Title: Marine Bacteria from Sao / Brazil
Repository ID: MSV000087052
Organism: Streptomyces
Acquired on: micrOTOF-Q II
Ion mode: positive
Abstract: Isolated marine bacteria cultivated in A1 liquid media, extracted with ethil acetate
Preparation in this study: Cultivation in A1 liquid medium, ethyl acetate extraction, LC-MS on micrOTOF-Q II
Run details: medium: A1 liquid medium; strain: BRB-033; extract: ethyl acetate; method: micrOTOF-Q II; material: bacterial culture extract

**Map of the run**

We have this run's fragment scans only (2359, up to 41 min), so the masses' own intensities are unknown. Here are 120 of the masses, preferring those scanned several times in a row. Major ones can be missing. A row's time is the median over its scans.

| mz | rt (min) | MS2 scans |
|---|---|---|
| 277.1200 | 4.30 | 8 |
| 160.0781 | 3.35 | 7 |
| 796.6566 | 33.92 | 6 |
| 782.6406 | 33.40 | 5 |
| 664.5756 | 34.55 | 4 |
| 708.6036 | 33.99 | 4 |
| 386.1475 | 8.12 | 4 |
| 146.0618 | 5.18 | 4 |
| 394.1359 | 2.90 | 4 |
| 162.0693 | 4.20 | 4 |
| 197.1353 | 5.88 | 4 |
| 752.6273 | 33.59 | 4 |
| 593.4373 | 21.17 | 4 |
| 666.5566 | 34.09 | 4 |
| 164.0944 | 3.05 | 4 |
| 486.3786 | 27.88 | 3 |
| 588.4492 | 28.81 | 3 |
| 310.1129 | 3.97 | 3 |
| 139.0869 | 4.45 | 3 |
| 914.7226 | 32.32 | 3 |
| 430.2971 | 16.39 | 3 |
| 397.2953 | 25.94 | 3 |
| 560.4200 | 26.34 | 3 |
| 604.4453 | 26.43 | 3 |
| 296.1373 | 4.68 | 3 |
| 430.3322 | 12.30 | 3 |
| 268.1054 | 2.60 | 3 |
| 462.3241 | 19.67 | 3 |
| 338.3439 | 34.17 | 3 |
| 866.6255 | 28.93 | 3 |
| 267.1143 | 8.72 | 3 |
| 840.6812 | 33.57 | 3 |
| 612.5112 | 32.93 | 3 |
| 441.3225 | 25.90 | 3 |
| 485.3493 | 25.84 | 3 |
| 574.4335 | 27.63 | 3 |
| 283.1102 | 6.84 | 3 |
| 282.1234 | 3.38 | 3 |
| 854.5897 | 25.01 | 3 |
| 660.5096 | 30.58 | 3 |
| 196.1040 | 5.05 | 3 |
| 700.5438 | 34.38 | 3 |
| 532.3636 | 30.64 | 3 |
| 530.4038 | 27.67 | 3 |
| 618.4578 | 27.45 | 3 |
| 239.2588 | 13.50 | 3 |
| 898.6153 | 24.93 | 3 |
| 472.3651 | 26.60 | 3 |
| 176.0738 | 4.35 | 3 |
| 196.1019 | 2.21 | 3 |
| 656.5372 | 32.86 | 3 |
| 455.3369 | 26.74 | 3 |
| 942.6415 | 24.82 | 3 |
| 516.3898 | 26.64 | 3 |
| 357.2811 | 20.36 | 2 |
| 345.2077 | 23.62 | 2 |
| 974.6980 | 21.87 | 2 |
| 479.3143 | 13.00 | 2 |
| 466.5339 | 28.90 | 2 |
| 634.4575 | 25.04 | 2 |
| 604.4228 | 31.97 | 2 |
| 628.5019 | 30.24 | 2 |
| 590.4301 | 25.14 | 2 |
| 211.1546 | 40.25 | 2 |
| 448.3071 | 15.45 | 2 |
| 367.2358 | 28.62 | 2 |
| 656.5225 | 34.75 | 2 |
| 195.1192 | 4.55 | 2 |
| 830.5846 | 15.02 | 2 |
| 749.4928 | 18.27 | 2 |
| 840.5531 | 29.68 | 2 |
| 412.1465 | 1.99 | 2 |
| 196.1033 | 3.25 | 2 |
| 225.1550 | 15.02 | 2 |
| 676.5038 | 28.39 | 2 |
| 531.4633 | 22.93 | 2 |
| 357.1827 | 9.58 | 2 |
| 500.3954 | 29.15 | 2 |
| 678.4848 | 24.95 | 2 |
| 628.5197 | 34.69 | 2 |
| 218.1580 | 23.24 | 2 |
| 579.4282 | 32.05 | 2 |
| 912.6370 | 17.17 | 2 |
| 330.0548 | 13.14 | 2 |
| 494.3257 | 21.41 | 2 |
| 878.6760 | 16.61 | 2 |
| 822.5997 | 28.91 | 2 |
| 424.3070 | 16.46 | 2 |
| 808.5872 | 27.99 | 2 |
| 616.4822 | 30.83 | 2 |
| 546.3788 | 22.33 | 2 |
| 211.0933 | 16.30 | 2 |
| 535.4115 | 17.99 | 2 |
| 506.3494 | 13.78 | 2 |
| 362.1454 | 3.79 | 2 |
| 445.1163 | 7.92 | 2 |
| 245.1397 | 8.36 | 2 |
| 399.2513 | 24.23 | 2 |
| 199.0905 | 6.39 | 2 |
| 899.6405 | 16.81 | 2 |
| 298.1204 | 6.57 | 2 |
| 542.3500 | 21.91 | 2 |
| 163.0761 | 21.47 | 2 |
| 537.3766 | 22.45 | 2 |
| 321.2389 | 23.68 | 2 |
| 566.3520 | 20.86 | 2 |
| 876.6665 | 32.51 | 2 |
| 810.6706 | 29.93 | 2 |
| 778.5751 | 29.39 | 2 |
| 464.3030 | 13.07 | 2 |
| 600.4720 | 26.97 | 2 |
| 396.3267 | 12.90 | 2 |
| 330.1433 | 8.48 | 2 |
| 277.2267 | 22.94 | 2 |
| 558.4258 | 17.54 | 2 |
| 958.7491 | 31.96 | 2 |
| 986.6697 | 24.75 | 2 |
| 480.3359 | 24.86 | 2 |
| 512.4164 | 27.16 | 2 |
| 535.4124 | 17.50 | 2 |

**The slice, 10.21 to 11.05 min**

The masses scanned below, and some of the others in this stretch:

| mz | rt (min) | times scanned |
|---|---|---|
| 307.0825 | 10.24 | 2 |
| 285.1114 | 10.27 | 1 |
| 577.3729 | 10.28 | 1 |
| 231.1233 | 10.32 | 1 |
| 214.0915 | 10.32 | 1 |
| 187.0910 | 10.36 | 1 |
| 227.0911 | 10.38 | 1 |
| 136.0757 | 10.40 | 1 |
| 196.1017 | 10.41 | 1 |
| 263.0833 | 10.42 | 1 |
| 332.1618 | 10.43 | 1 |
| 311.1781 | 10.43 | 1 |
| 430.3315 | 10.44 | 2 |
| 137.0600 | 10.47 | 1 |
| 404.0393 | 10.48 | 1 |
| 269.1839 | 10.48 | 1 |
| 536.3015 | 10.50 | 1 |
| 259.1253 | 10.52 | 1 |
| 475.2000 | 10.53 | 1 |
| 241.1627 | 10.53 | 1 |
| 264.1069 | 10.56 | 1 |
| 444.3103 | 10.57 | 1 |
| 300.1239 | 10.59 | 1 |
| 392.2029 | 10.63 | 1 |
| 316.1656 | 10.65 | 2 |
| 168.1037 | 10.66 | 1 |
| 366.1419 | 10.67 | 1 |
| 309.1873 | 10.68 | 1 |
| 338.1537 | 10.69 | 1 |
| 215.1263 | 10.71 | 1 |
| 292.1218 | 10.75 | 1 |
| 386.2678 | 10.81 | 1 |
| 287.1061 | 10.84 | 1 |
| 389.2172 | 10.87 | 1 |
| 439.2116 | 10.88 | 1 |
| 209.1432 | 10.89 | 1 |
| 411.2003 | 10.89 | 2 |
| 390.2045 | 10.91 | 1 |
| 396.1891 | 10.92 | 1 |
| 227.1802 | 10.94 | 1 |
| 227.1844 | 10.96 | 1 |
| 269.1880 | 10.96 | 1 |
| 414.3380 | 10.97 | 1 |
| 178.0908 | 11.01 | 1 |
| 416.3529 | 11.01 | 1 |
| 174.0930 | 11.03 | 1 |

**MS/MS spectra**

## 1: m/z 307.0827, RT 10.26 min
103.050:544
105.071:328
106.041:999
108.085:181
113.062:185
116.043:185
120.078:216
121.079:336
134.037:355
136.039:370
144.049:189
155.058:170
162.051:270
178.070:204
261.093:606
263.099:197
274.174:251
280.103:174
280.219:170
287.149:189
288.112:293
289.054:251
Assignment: No confident match or formula.

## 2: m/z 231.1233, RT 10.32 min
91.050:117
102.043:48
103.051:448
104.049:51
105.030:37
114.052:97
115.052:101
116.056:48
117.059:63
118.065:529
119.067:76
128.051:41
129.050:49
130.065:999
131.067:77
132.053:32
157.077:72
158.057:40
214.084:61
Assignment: Best ion formula, uncertain: C10H16N4NaO+. Estimated probability 0.51.
Peak formulas, by exact mass:
104.049 C7H6N+ loss of C3H10N3NaO
118.065 C8H8N+ loss of C2H8N3NaO
130.065 C9H8N+

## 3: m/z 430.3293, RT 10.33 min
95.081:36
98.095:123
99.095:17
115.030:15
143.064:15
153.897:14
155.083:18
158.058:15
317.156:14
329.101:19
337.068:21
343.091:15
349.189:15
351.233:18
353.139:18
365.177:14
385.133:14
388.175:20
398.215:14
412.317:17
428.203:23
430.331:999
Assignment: Precursor loses H2O to 412.317. Small ions: 98.095 C6H12N+. Ranked ion formulas (unconfirmed): C22H44N3O5+, score 0.12.

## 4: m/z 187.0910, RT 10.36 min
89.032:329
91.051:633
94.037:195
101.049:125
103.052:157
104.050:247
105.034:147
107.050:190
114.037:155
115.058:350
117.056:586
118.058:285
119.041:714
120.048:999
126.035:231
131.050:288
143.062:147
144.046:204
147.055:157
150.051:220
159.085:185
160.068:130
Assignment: No annotation.

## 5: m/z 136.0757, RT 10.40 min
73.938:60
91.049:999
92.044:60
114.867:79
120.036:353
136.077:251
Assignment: Best ion formula, uncertain: C8H10NO+. Some main peaks are unassigned, so the spectrum may be mixed.

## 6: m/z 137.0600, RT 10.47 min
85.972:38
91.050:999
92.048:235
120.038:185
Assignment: Best ion formula, uncertain: C8H9O2+. Some main peaks are unassigned, so the spectrum may be mixed.

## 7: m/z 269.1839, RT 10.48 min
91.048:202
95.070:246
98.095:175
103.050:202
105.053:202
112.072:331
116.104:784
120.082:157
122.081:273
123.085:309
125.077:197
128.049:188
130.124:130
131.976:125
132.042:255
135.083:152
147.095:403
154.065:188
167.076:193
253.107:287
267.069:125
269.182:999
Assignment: Small ions: 130.124 C7H16NO+, 105.053 C4H9O3+, 98.095 C6H12N+.

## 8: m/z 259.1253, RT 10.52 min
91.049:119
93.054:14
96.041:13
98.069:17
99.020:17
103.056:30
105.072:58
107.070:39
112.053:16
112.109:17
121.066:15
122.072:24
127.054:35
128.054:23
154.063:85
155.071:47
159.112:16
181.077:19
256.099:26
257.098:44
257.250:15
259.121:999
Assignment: Precursor loses C6H6 to 181.077. Small ions: 93.054 C3H9O3+.

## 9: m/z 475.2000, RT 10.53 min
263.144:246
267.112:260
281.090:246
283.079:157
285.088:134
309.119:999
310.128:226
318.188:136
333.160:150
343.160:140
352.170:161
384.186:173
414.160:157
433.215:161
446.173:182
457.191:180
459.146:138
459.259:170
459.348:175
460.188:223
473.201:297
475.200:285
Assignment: Ranked ion formulas (unconfirmed): C23H28FN4O6+, score 0.14.

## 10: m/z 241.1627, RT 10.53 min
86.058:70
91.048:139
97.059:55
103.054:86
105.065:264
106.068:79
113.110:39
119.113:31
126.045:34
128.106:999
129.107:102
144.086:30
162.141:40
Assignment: Small ions: 86.058 C4H8NO+.

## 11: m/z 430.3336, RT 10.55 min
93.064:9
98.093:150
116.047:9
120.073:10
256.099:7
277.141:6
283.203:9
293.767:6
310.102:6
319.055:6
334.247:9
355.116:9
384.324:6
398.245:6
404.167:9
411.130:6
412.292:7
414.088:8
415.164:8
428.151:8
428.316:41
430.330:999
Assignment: Best ion formula, uncertain: C27H44NO3+.

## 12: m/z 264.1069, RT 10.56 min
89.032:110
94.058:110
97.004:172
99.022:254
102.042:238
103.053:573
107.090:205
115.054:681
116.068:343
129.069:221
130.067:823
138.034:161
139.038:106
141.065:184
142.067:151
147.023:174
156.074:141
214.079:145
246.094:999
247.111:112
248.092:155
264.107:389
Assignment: Best ion formula, uncertain: C14H18NO2S+. Estimated probability 0.58.
Chance of each structure for C14H17NO2S [M+H]+:
1-(1-benzothiophen-3-yl)-2-morpholin-4-ylethanol, OC(CN1CCOCC1)c1csc2ccccc12, p=0.38
none of these, p=0.62
Peak formulas, by exact mass:
103.053 C8H7+ loss of C6H11NO2S
115.054 C9H7+ loss of C5H11NO2S
116.068 C5H10NO2+ loss of C9H8S
129.069 C10H9+ loss of C4H9NO2S
130.067 C6H12NS+ loss of C8H6O2
142.067 C7H12NS+ loss of C7H6O2
246.094 C14H16NOS+ loss of H2O
264.107 C14H18NO2S+ (precursor)

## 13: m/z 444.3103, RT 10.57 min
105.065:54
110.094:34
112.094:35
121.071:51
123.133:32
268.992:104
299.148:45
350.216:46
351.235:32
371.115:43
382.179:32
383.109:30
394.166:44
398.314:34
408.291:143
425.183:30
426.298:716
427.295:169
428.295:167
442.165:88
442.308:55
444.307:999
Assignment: Best ion formula, uncertain: C27H42NO4+. Estimated probability 0.60.
Peak formulas, by exact mass:
408.291 C27H38NO2+ loss of 2 H2O
426.298 C27H40NO3+ loss of H2O
444.307 C27H42NO4+ (precursor)

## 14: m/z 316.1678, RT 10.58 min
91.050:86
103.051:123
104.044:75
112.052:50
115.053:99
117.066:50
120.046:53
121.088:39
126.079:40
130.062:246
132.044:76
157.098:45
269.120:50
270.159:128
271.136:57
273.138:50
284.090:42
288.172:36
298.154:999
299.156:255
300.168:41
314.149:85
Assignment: Best ion formula, uncertain: C17H22N3O3+. Estimated probability 0.60.
Peak formulas, by exact mass:
91.050 C2H7N2O2+
103.051 C3H7N2O2+
115.053 C9H7+
117.066 C4H9N2O2+ loss of C13H13NO
132.044 C8H6NO+ loss of C9H16N2O2
157.098 C7H13N2O2+ loss of C10H9NO
270.159 C16H20N3O+ loss of CH2O2
298.154 C17H20N3O2+ loss of H2O

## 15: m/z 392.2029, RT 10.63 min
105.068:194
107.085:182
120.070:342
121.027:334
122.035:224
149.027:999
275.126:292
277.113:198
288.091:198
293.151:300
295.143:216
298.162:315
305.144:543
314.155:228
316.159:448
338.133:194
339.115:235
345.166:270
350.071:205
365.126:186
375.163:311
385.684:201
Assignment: Precursor loses C6H6 to 314.155. Ranked ion formulas (unconfirmed): C18H35NO4PS+, score 0.31.

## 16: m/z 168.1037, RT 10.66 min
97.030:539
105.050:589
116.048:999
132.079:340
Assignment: Best ion formula, uncertain: C9H14NO2+. Estimated probability 0.52.
Peak formulas, by exact mass:
116.048 C8H6N+
132.079 C9H10N+ loss of 2 H2O

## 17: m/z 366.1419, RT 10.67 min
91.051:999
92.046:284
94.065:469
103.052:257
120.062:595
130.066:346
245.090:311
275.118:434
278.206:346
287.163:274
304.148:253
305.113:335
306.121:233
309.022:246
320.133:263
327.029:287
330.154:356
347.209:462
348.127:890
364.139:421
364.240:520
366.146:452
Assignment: Precursor loses H2O to 348.127, CH2O2 to 320.133, C2H4O2 to 306.121. Small ions: 94.065 C6H8N+.

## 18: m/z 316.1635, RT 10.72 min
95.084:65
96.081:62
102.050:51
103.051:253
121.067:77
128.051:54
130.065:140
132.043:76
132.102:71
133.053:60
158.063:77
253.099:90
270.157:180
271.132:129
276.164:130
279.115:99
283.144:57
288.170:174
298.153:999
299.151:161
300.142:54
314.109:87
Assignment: Precursor loses CH2O2 to 270.157. Small ions: 96.081 C6H10N+. Ranked ion formulas (unconfirmed): C17H22N3O3+, score 0.31.

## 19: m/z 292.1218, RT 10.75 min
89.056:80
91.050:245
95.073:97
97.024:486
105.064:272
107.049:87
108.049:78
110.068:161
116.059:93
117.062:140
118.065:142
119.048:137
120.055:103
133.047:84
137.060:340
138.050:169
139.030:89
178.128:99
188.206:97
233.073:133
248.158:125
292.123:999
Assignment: Small ions: 105.064 C3H9N2O2+.

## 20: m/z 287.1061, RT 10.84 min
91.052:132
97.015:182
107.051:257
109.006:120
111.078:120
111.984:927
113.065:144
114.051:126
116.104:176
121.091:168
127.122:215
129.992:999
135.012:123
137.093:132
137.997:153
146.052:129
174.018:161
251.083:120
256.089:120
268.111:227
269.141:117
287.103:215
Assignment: Precursor loses 2 H2O to 251.083. Small ions: 127.122 C7H15N2+.

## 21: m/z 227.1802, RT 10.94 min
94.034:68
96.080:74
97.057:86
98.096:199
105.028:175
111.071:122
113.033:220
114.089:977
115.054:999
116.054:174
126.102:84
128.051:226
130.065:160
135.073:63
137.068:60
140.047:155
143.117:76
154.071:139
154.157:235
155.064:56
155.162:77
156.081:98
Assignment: No annotation.

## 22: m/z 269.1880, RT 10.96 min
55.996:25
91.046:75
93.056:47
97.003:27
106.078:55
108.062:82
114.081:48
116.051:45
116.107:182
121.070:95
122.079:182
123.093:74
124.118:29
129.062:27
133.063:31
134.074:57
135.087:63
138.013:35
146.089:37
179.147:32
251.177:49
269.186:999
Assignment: Precursor loses H2O to 251.177. Small ions: 123.093 C7H11N2+, 122.079 C4H12NO3+.

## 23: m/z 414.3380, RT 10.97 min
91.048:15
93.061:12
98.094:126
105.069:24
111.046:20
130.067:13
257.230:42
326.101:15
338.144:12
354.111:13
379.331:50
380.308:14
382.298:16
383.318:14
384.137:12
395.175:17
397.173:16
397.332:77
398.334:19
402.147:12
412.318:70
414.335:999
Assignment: Best ion formula, uncertain: C27H44NO2+. This scan alone may not settle the call.

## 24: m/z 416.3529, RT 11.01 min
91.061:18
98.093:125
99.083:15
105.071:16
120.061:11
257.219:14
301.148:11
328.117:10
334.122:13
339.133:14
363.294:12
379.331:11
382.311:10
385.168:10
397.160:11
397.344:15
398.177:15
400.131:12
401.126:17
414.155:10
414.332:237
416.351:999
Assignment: Best ion formula, uncertain: C27H46NO2+.

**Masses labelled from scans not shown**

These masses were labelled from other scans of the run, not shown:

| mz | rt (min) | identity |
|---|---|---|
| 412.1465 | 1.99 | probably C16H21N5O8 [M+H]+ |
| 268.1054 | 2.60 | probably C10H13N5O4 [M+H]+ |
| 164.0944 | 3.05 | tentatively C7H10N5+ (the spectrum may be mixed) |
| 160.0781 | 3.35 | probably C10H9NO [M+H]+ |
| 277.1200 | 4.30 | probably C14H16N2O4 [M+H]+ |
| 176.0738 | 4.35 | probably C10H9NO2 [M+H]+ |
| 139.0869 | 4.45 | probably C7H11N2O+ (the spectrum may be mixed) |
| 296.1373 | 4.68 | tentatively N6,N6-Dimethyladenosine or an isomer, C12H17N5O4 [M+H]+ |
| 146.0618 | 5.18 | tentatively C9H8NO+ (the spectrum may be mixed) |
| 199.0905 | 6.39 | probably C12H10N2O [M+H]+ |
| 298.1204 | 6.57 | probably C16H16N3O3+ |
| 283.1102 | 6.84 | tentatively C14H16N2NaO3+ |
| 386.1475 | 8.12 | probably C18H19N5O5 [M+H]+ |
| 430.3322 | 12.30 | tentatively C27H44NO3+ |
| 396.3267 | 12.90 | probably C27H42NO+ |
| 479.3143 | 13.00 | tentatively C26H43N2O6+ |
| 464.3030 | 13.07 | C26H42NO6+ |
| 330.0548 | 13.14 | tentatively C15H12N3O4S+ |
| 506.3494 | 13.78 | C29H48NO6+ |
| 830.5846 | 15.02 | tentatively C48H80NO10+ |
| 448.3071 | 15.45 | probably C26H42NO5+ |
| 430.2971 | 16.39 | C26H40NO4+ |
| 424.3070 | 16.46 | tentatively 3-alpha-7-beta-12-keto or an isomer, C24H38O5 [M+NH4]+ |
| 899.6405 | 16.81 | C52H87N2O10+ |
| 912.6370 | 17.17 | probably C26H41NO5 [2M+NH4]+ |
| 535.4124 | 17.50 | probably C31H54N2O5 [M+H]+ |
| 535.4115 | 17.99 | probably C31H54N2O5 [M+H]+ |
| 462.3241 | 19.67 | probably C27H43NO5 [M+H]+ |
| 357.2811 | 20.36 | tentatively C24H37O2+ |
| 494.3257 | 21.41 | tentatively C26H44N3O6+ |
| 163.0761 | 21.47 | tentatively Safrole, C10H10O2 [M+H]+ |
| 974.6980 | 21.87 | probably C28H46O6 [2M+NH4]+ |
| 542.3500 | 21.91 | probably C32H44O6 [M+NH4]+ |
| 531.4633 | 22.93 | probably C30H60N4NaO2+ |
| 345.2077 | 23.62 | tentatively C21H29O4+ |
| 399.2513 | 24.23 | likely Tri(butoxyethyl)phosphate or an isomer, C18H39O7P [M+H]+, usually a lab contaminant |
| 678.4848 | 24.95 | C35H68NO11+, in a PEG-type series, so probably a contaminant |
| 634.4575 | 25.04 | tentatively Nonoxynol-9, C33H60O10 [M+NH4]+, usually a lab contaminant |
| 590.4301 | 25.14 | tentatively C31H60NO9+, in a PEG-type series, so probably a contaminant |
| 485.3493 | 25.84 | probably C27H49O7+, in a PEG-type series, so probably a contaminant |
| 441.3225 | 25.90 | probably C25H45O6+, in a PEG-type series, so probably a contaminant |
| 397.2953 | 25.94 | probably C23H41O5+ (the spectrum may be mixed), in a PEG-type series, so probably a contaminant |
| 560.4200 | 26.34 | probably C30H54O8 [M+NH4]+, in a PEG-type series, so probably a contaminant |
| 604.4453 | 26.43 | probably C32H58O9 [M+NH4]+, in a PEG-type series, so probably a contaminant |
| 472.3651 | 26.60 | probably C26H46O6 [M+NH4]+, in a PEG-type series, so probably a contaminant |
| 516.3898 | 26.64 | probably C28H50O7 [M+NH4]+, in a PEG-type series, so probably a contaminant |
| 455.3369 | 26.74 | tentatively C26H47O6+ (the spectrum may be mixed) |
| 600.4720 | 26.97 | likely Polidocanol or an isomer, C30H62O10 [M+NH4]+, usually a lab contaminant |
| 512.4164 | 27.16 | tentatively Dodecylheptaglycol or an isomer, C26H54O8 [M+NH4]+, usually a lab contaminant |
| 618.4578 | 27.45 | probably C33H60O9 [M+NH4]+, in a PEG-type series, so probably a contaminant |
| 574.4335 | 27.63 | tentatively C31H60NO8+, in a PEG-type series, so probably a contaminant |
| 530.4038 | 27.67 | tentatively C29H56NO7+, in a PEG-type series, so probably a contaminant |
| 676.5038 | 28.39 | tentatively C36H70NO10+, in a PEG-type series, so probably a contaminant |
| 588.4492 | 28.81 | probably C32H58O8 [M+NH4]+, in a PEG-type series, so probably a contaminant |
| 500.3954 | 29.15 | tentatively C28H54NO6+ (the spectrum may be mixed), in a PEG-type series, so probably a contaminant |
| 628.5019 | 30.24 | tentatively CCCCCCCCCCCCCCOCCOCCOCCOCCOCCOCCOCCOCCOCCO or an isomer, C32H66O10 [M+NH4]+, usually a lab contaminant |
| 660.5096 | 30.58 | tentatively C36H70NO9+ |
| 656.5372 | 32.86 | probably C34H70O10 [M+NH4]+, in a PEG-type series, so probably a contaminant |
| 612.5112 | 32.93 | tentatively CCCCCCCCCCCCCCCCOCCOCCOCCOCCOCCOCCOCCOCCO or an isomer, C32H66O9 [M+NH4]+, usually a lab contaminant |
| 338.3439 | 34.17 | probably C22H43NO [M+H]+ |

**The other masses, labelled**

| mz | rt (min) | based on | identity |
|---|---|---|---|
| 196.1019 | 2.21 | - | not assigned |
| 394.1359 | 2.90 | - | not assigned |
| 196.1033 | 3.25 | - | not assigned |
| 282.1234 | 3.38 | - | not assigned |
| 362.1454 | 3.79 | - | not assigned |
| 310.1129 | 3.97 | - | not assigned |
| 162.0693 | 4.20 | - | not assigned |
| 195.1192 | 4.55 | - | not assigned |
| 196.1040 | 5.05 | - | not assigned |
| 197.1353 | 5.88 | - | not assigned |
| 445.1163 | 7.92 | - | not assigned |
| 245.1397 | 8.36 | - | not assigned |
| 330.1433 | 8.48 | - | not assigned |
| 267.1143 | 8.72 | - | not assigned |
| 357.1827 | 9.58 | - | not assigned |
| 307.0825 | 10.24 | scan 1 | not assigned |
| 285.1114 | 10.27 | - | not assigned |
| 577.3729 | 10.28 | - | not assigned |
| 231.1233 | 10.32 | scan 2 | tentatively C10H16N4NaO+ |
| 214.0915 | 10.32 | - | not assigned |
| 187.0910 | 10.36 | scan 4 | not assigned |
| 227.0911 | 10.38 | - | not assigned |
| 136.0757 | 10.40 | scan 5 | tentatively C8H10NO+ (the spectrum may be mixed) |
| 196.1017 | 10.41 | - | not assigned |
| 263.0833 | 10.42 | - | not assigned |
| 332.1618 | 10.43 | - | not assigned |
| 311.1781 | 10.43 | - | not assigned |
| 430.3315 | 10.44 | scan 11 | tentatively C27H44NO3+ |
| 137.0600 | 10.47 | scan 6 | tentatively C8H9O2+ (the spectrum may be mixed) |
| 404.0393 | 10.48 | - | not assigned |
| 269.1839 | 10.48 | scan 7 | not assigned |
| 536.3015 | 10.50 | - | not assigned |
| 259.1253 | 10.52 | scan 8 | not assigned |
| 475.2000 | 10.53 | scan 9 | not assigned |
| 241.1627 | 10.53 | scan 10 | not assigned |
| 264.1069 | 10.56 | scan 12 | tentatively C14H18NO2S+ |
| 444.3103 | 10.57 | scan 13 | tentatively C27H42NO4+ |
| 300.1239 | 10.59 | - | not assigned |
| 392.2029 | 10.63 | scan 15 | not assigned |
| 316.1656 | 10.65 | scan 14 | tentatively C17H22N3O3+ |
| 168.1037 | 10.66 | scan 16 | tentatively C9H14NO2+ |
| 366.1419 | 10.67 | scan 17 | not assigned |
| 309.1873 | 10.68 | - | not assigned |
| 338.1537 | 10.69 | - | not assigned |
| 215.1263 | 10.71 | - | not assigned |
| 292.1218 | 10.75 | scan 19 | not assigned |
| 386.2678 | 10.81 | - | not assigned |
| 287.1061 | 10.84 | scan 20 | not assigned |
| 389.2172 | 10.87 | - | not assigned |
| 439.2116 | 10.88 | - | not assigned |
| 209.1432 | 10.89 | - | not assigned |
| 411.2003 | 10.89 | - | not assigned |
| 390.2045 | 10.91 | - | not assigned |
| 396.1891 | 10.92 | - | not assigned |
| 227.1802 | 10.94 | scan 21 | not assigned |
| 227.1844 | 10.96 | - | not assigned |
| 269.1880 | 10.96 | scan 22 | not assigned |
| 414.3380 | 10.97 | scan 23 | tentatively C27H44NO2+ |
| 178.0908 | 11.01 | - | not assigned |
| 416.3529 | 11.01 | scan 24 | tentatively C27H46NO2+ |
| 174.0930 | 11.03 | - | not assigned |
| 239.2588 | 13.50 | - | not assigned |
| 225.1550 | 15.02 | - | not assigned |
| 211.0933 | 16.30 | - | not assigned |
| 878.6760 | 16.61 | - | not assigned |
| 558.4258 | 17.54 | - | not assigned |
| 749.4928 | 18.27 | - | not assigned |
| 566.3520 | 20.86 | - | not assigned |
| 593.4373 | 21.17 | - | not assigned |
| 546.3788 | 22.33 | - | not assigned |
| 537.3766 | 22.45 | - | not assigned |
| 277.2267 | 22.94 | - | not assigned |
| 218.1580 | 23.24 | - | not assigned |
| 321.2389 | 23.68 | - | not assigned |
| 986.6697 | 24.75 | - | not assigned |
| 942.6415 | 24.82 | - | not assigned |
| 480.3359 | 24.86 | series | probably a PEG-type polymer or detergent, in a series with steps of C2H4O |
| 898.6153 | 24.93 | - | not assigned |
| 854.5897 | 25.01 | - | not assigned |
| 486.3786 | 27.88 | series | probably a PEG-type polymer or detergent, in a series with steps of C2H4O |
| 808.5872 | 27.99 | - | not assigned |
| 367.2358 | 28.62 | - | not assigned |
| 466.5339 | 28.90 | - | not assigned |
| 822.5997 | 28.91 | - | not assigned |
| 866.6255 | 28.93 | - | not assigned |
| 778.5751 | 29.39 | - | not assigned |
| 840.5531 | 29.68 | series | probably a PEG-type polymer or detergent, in a series with steps of C2H4O |
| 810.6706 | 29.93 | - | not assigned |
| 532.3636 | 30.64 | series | probably a PEG-type polymer or detergent, in a series with steps of C2H4O |
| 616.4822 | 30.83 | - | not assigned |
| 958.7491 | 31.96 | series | probably a PEG-type polymer or detergent, in a series with steps of C2H4O |
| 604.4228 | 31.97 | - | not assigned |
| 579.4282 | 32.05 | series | probably a PEG-type polymer or detergent, in a series with steps of C2H4O |
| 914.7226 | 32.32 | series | probably a PEG-type polymer or detergent, in a series with steps of C2H4O |
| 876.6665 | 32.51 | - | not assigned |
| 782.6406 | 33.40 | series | probably a PEG-type polymer or detergent, in a series with steps of C2H4O |
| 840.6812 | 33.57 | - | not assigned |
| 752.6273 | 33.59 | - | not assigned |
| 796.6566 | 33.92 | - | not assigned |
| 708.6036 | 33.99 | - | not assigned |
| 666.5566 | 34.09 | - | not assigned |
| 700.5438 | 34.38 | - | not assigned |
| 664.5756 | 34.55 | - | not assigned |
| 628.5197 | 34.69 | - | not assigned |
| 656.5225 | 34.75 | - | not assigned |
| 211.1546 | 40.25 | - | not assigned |